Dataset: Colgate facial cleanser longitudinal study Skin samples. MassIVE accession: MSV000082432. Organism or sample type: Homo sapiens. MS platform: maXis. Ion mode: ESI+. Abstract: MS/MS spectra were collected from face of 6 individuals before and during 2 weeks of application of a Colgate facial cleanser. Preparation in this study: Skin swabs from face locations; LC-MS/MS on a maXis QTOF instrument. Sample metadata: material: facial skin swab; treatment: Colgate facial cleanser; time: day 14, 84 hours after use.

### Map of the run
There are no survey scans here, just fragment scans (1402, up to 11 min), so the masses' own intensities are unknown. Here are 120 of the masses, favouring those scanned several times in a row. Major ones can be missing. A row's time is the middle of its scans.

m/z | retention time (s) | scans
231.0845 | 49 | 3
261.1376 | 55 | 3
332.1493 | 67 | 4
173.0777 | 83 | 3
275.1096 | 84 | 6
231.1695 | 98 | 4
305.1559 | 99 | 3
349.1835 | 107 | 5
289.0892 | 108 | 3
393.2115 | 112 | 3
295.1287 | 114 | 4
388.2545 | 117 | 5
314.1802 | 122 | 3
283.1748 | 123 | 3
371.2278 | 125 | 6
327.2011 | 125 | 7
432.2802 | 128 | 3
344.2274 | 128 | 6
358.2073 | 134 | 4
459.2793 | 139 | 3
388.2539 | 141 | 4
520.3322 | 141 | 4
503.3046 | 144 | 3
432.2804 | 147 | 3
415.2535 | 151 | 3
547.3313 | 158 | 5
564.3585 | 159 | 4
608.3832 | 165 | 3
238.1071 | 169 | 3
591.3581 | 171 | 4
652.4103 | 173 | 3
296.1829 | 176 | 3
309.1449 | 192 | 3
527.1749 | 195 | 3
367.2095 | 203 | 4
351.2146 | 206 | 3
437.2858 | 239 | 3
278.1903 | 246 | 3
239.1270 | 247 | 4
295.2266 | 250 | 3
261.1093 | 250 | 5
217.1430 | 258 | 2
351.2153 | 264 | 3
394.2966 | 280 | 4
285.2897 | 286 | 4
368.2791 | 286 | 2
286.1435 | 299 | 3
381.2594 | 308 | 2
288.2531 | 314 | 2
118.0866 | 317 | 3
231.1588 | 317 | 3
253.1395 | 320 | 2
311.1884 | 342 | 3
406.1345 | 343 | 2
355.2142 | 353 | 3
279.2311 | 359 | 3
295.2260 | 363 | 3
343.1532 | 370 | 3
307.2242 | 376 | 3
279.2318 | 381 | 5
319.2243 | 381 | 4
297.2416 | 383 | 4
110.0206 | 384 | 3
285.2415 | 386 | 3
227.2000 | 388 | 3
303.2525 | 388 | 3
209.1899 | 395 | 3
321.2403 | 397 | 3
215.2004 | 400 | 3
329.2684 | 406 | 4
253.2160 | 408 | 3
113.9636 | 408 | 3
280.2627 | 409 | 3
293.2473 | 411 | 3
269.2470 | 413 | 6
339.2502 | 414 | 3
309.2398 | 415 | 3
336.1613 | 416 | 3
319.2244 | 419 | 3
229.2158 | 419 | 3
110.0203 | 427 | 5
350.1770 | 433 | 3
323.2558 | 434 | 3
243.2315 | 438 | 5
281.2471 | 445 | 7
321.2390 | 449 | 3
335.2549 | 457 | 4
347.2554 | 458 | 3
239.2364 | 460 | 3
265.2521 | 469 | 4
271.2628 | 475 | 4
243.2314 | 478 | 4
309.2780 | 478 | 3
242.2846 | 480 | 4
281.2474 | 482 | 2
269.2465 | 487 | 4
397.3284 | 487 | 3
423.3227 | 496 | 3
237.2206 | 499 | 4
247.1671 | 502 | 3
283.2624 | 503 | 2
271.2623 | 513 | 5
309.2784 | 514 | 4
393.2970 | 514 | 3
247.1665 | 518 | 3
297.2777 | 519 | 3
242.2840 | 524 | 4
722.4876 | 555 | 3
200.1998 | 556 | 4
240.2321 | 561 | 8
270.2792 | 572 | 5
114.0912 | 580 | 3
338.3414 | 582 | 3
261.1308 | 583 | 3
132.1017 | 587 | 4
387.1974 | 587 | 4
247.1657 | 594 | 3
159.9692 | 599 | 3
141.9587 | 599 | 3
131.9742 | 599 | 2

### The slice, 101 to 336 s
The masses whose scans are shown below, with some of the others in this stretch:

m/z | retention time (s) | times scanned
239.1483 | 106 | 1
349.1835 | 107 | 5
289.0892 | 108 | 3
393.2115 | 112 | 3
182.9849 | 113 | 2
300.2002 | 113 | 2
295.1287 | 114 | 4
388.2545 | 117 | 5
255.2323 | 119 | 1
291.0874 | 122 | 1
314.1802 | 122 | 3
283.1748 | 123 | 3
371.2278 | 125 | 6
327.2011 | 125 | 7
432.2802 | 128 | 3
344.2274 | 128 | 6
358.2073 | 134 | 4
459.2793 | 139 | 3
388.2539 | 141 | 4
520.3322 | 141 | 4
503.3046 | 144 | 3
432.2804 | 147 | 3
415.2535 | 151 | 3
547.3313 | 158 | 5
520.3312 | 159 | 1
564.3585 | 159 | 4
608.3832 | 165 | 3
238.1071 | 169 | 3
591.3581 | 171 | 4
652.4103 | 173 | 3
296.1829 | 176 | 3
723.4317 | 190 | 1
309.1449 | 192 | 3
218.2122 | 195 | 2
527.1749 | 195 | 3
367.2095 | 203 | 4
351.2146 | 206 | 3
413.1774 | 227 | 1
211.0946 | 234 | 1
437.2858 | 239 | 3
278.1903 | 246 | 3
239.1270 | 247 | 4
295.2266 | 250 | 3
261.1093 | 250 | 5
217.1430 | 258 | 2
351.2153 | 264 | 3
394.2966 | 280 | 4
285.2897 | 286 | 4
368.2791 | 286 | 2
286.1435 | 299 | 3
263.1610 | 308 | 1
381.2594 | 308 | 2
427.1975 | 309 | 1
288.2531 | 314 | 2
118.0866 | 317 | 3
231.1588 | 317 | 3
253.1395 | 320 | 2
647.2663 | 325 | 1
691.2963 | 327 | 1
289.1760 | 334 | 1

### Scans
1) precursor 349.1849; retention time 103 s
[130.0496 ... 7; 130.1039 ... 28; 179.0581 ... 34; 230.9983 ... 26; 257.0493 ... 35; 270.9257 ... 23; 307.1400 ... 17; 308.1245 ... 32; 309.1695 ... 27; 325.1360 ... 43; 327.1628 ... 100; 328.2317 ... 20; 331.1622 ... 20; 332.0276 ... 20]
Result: Precursor loses C3H6 to 307.1400. Low-mass fragments fit 130.0496 C5H8NO3+. No formula scored well. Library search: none.

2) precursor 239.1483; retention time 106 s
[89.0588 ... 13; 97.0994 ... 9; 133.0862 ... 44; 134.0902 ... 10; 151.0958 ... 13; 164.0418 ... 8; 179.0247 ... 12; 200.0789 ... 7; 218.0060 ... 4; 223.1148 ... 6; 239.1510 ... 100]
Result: Low-mass fragments fit 89.0588 C4H9O2+. Commonly read as 89.0588 (polyethylene glycol unit), though other structures fit. Candidate ion formulas, none certain: C10H23O6+, score 0.43. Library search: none.

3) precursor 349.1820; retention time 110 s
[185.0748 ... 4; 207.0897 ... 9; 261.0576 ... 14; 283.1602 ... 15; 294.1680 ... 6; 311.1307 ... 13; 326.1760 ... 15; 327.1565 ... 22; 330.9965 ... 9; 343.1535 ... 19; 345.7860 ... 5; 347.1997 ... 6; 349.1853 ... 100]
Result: Best ion formula, uncertain: C18H23F2N4O+. This scan alone may not settle the call.

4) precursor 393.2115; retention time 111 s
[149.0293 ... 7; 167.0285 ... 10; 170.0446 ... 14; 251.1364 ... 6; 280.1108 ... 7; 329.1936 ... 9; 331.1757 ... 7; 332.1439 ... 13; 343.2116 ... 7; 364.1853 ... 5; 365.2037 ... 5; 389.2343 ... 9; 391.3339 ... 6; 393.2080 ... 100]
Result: Best ion formula, uncertain: C16H34NaO9+. This ion alone may not settle the call.

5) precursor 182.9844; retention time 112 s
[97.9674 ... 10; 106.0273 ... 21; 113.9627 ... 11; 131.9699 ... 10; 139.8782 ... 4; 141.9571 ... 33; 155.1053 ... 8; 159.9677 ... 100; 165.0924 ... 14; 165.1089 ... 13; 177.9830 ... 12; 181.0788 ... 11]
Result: Likely inorganic or metal-containing ion. Confidence 0.80.

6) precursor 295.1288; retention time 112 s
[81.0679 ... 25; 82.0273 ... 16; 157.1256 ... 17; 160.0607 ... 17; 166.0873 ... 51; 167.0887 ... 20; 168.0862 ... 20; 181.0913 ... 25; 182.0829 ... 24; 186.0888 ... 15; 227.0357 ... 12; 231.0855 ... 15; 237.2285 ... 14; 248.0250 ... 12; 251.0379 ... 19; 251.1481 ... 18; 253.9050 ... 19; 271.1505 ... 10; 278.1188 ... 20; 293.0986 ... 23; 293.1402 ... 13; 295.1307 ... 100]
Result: Composition C14H19N2O5+; not identified further. This scan alone may not settle the call.

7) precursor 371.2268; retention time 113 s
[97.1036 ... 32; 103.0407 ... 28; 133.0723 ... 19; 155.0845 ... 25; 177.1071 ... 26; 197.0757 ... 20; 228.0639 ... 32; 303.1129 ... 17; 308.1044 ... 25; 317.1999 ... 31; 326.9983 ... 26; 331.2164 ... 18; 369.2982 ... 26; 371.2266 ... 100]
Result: Best ion formula, uncertain: C16H35O9+. This scan alone may not settle the call. Some main peaks are unassigned, so the spectrum may be mixed.

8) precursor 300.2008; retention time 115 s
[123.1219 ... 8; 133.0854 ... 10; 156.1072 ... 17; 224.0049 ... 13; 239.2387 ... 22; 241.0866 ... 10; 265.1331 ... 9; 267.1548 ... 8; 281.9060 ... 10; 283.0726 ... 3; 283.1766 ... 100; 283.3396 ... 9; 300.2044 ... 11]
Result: Likely Hexaethylene glycol, OCCOCCOCCOCCOCCOCCO (C12H26O7, [M+NH4]+). This scan alone may not settle the call. Confidence 0.86.
Assigned peaks:
  133.0854 C6H13O3+
  283.1766 C12H27O7+ loss of NH3
  300.2044 precursor
Candidates for C12H26O7 [M+NH4]+, with the chance of each:
  Hexaethylene glycol, OCCOCCOCCOCCOCCOCCO 0.86
  other 0.14

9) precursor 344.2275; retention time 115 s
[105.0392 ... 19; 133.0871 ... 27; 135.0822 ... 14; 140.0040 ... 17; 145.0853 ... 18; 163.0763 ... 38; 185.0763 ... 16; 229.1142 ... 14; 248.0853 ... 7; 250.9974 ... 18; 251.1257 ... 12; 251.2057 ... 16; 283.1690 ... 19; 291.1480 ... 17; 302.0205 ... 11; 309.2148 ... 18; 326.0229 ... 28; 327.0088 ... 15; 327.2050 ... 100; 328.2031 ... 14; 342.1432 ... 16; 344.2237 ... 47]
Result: Composition C14H34NO8+; not identified further. This scan alone may not settle the call.

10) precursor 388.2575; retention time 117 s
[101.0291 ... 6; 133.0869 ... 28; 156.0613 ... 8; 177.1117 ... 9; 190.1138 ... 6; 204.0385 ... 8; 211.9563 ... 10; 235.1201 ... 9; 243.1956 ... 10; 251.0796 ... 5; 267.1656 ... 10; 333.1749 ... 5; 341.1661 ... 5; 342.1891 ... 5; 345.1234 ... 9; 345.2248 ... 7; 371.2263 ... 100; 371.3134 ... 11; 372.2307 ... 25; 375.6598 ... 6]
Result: Best ion formula, uncertain: C20H35N3NaO3+. This scan alone may not settle the call.

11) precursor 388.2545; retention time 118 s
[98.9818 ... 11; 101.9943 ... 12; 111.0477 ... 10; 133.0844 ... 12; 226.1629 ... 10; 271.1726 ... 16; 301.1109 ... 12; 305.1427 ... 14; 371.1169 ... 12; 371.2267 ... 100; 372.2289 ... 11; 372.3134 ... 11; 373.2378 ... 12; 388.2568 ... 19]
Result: Best ion formula, uncertain: C20H35N3NaO3+. This scan alone may not settle the call.

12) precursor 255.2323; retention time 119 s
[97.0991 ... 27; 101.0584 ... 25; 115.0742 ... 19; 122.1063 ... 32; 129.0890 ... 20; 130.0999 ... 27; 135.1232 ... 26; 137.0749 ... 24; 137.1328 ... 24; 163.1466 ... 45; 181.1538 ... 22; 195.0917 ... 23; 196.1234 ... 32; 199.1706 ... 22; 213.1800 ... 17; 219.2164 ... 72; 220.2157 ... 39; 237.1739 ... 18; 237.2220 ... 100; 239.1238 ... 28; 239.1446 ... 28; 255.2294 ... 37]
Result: Ion C16H31O2+, likely [M+H]+ of C16H30O2; structure open. Some main peaks are unassigned, so the spectrum may be mixed.

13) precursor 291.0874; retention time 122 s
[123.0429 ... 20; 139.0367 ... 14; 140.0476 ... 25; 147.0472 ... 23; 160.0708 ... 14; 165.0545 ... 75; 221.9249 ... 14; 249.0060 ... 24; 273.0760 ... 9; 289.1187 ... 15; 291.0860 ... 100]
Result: Composition C15H15O6+; not identified further. Confidence 0.95.
Assigned peaks:
  123.0429 C7H7O2+ loss of C8H8O4
  165.0545 C9H9O3+ loss of C6H6O3
  273.0760 C15H13O5+ loss of H2O
  291.0860 precursor
Candidates for C15H14O6 [M+H]+, with the chance of each:
  Oc1cc(O)c2c(c1)OC(c1cc(O)c(O)c(O)c1)CC2 0.07
  2-(2,3-dihydroxyphenyl)-3,4-dihydro-2H-chromene-3,5,7-triol, Oc1cc(O)c2c(c1)OC(c1cccc(O)c1O)C(O)C2 0.06
  epicatechin, Oc1cc(O)c2c(c1)OC(c1ccc(O)c(O)c1)C(O)C2 0.05
  other 0.82

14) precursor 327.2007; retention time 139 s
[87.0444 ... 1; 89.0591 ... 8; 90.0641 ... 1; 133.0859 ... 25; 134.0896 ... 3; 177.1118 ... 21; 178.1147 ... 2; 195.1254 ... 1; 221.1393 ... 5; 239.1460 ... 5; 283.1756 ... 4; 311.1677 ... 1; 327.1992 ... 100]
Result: Composition C14H31O8+; not identified further. May be an in-source fragment. Confidence 1.00.
Assigned peaks:
  89.0591 C4H9O2+
  133.0859 C6H13O3+ loss of C8H18O5
  177.1118 C8H17O4+ loss of C6H14O4
  221.1393 C10H21O5+ loss of C4H10O3
  283.1756 C12H27O7+ loss of C2H4O
  327.1992 precursor

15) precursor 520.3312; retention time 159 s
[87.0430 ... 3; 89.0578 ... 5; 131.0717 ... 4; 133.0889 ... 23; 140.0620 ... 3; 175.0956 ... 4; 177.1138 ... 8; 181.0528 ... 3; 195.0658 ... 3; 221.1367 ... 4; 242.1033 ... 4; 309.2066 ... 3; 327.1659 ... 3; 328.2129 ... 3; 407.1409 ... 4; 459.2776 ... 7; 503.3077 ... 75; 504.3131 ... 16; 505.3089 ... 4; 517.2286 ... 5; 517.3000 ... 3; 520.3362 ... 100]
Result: Composition C22H50NO12+; not identified further. Confidence 1.00.
Assigned peaks:
  87.0430 C4H7O2+
  175.0956 C8H15O4+
  195.0658 C10H11O4+
  221.1367 C10H21O5+
  242.1033 C11H16NO5+
  459.2776 C20H43O11+ loss of C2H7NO
  503.3077 C22H47O12+ loss of NH3
  520.3362 precursor

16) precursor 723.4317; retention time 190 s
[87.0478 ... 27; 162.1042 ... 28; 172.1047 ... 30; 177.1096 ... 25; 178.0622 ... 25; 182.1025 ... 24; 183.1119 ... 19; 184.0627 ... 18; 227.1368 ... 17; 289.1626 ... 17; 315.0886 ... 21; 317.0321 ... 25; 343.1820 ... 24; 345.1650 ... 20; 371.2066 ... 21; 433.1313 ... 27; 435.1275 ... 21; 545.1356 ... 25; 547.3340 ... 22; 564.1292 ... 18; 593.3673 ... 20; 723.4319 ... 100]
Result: Best ion formula, uncertain: C32H67O17+. This scan alone may not settle the call.

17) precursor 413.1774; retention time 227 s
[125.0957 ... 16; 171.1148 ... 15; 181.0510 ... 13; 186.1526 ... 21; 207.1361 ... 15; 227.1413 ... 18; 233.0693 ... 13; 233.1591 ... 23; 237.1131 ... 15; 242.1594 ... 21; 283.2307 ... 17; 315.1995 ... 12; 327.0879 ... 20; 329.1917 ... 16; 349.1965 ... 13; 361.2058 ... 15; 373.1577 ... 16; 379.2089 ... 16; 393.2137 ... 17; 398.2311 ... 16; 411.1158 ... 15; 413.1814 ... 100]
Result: Precursor loses H3PO4 to 315.1995. No formula scored well. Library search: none.

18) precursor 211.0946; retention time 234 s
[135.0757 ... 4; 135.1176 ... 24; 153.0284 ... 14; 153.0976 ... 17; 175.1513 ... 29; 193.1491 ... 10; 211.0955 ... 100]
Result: Best ion formula, uncertain: C11H15O4+. This ion alone may not settle the call.

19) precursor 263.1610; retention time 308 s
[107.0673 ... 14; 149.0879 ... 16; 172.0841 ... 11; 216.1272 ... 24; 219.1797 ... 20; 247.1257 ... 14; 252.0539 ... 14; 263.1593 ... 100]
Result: Composition C14H24NaO3+; not identified further. This ion alone may not settle the call.

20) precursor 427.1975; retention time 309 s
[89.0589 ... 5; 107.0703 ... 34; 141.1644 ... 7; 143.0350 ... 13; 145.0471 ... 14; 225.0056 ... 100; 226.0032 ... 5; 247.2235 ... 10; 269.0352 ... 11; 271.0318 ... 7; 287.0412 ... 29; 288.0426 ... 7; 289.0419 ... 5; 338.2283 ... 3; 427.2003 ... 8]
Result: Ion C18H35O9S+, likely [M+H]+ of C18H34O9S; structure open. Confidence 0.94.
Assigned peaks:
  89.0589 C4H9O2+
  107.0703 C4H11O3+
  141.1644 C10H21+
  143.0350 C6H7O4+
  225.0056 C6H9O7S+
  287.0412 C8H15O9S+ loss of C10H20
  427.2003 precursor
Candidates for C18H34O9S [M+H]+, with the chance of each:
  CCCCCCCCCCOCCOCCOC(=O)CC(C(=O)O)S(=O)(=O)O (in silico) 0.09
  CCCCCCCCCCOCCOCCOC(=O)C(CC(=O)O)S(=O)(=O)O (in silico) 0.09
  other 0.82

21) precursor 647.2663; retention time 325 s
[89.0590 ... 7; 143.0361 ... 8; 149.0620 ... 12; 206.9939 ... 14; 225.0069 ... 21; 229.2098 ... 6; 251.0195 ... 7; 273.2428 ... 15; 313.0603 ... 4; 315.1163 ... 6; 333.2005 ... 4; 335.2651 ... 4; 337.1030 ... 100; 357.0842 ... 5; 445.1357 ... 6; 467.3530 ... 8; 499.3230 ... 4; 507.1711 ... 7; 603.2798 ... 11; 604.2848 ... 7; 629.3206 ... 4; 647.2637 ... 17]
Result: Precursor loses CO2 to 603.2798. Low-mass fragments fit 89.0590 C4H9O2+. No formula scored well. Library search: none.

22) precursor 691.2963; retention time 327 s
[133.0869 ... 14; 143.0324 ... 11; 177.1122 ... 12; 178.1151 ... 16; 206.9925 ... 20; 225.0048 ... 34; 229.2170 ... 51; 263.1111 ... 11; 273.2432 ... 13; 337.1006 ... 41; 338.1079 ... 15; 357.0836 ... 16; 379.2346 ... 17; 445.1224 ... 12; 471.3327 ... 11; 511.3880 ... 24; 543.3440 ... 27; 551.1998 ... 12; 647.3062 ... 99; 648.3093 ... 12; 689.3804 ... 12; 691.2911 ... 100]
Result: Precursor loses CO2 to 647.3062. No formula scored well. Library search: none.

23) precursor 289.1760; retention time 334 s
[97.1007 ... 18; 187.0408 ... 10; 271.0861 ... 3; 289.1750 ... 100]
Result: Composition C16H26NaO3+; not identified further. This ion alone may not settle the call. Confidence 0.92.
Assigned peaks:
  97.1007 C7H13+ loss of C9H13NaO3
  289.1750 precursor

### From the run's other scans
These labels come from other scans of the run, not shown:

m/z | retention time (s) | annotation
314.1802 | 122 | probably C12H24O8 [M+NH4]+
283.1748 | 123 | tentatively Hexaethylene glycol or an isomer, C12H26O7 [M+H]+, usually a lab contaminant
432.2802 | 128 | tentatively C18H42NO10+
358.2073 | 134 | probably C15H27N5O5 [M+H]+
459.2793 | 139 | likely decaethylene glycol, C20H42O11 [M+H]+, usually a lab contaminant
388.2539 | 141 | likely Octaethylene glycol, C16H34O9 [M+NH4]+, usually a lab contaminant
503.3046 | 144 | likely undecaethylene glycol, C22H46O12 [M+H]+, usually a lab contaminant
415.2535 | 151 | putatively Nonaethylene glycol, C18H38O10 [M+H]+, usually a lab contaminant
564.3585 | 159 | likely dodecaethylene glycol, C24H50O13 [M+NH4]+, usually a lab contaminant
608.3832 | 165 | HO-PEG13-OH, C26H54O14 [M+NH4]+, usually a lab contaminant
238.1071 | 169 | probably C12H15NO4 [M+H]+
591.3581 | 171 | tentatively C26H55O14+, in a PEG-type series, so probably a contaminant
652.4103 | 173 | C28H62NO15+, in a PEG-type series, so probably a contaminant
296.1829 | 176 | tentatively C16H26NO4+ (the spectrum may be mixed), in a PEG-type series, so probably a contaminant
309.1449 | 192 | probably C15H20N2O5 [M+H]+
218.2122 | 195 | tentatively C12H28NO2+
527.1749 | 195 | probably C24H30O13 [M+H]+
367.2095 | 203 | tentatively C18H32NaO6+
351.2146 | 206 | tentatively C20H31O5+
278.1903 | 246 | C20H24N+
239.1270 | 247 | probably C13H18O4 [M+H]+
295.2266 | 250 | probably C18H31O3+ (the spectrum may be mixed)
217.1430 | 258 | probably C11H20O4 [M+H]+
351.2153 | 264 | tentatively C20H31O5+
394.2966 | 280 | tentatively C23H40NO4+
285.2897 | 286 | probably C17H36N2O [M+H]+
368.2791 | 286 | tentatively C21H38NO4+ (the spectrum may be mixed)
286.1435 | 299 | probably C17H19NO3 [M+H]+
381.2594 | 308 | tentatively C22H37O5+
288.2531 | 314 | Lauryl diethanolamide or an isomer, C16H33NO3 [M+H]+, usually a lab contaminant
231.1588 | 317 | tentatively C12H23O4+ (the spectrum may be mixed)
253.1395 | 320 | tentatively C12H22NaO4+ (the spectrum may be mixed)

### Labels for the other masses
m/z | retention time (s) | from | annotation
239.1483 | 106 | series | likely a PEG-type polymer or detergent, one of a series 44.026 Da apart in neutral mass
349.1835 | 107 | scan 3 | tentatively C18H23F2N4O+
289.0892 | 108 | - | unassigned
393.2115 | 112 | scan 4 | tentatively C16H34NaO9+
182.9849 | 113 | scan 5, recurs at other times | probably an inorganic or metal-containing ion (perhaps background, or a peak's tail)
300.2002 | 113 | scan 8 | likely Hexaethylene glycol, C12H26O7 [M+NH4]+, usually a lab contaminant
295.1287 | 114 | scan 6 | probably C14H19N2O5+
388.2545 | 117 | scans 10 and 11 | tentatively C20H35N3NaO3+
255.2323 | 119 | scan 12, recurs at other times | probably C16H30O2 [M+H]+ (the spectrum may be mixed) (perhaps background, or a peak's tail)
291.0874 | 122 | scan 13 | C15H15O6+
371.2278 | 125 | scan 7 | tentatively C16H35O9+ (the spectrum may be mixed), in a PEG-type series, so probably a contaminant
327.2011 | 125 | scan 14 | C14H31O8+, in a PEG-type series, so probably a contaminant
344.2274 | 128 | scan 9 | probably C14H34NO8+
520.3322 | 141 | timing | probably [M+NH4]+ of the molecule that gives 503.3046 (likely undecaethylene glycol), usually a lab contaminant
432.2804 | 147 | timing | probably [M+NH4]+ of the molecule that gives 415.2535 (putatively Nonaethylene glycol), usually a lab contaminant
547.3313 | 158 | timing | probably [M+H]+ of the molecule that gives 564.3585 (likely dodecaethylene glycol), usually a lab contaminant
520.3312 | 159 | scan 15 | C22H50NO12+, in a PEG-type series, so probably a contaminant
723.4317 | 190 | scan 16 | tentatively C32H67O17+, in a PEG-type series, so probably a contaminant
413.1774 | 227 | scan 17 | unassigned
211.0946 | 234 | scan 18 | tentatively C11H15O4+
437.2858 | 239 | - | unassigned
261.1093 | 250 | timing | probably [M+Na]+ of the molecule that gives 239.1270 (C13H18O4)
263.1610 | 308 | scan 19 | probably C14H24NaO3+
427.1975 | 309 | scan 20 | probably C18H34O9S [M+H]+, in a PEG-type series, so probably a contaminant
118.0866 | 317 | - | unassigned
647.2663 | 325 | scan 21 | unassigned
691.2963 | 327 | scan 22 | unassigned
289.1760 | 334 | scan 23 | probably C16H26NaO3+

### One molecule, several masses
- At 144 s, 2 masses probably come from one molecule, likely undecaethylene glycol (C22H46O12), usually a lab contaminant: 503.3046 [M+H]+ and 520.3322 [M+NH4]+.
- At 151 s, 2 masses probably come from one molecule, putatively Nonaethylene glycol (C18H38O10), usually a lab contaminant: 415.2535 [M+H]+ and 432.2804 [M+NH4]+.
- At 159 s, 2 masses probably come from one molecule, likely dodecaethylene glycol (C24H50O13), usually a lab contaminant: 564.3585 [M+NH4]+ and 547.3313 [M+H]+.
- At 247 s, 2 masses probably come from one molecule, C13H18O4: 239.1270 [M+H]+ and 261.1093 [M+Na]+.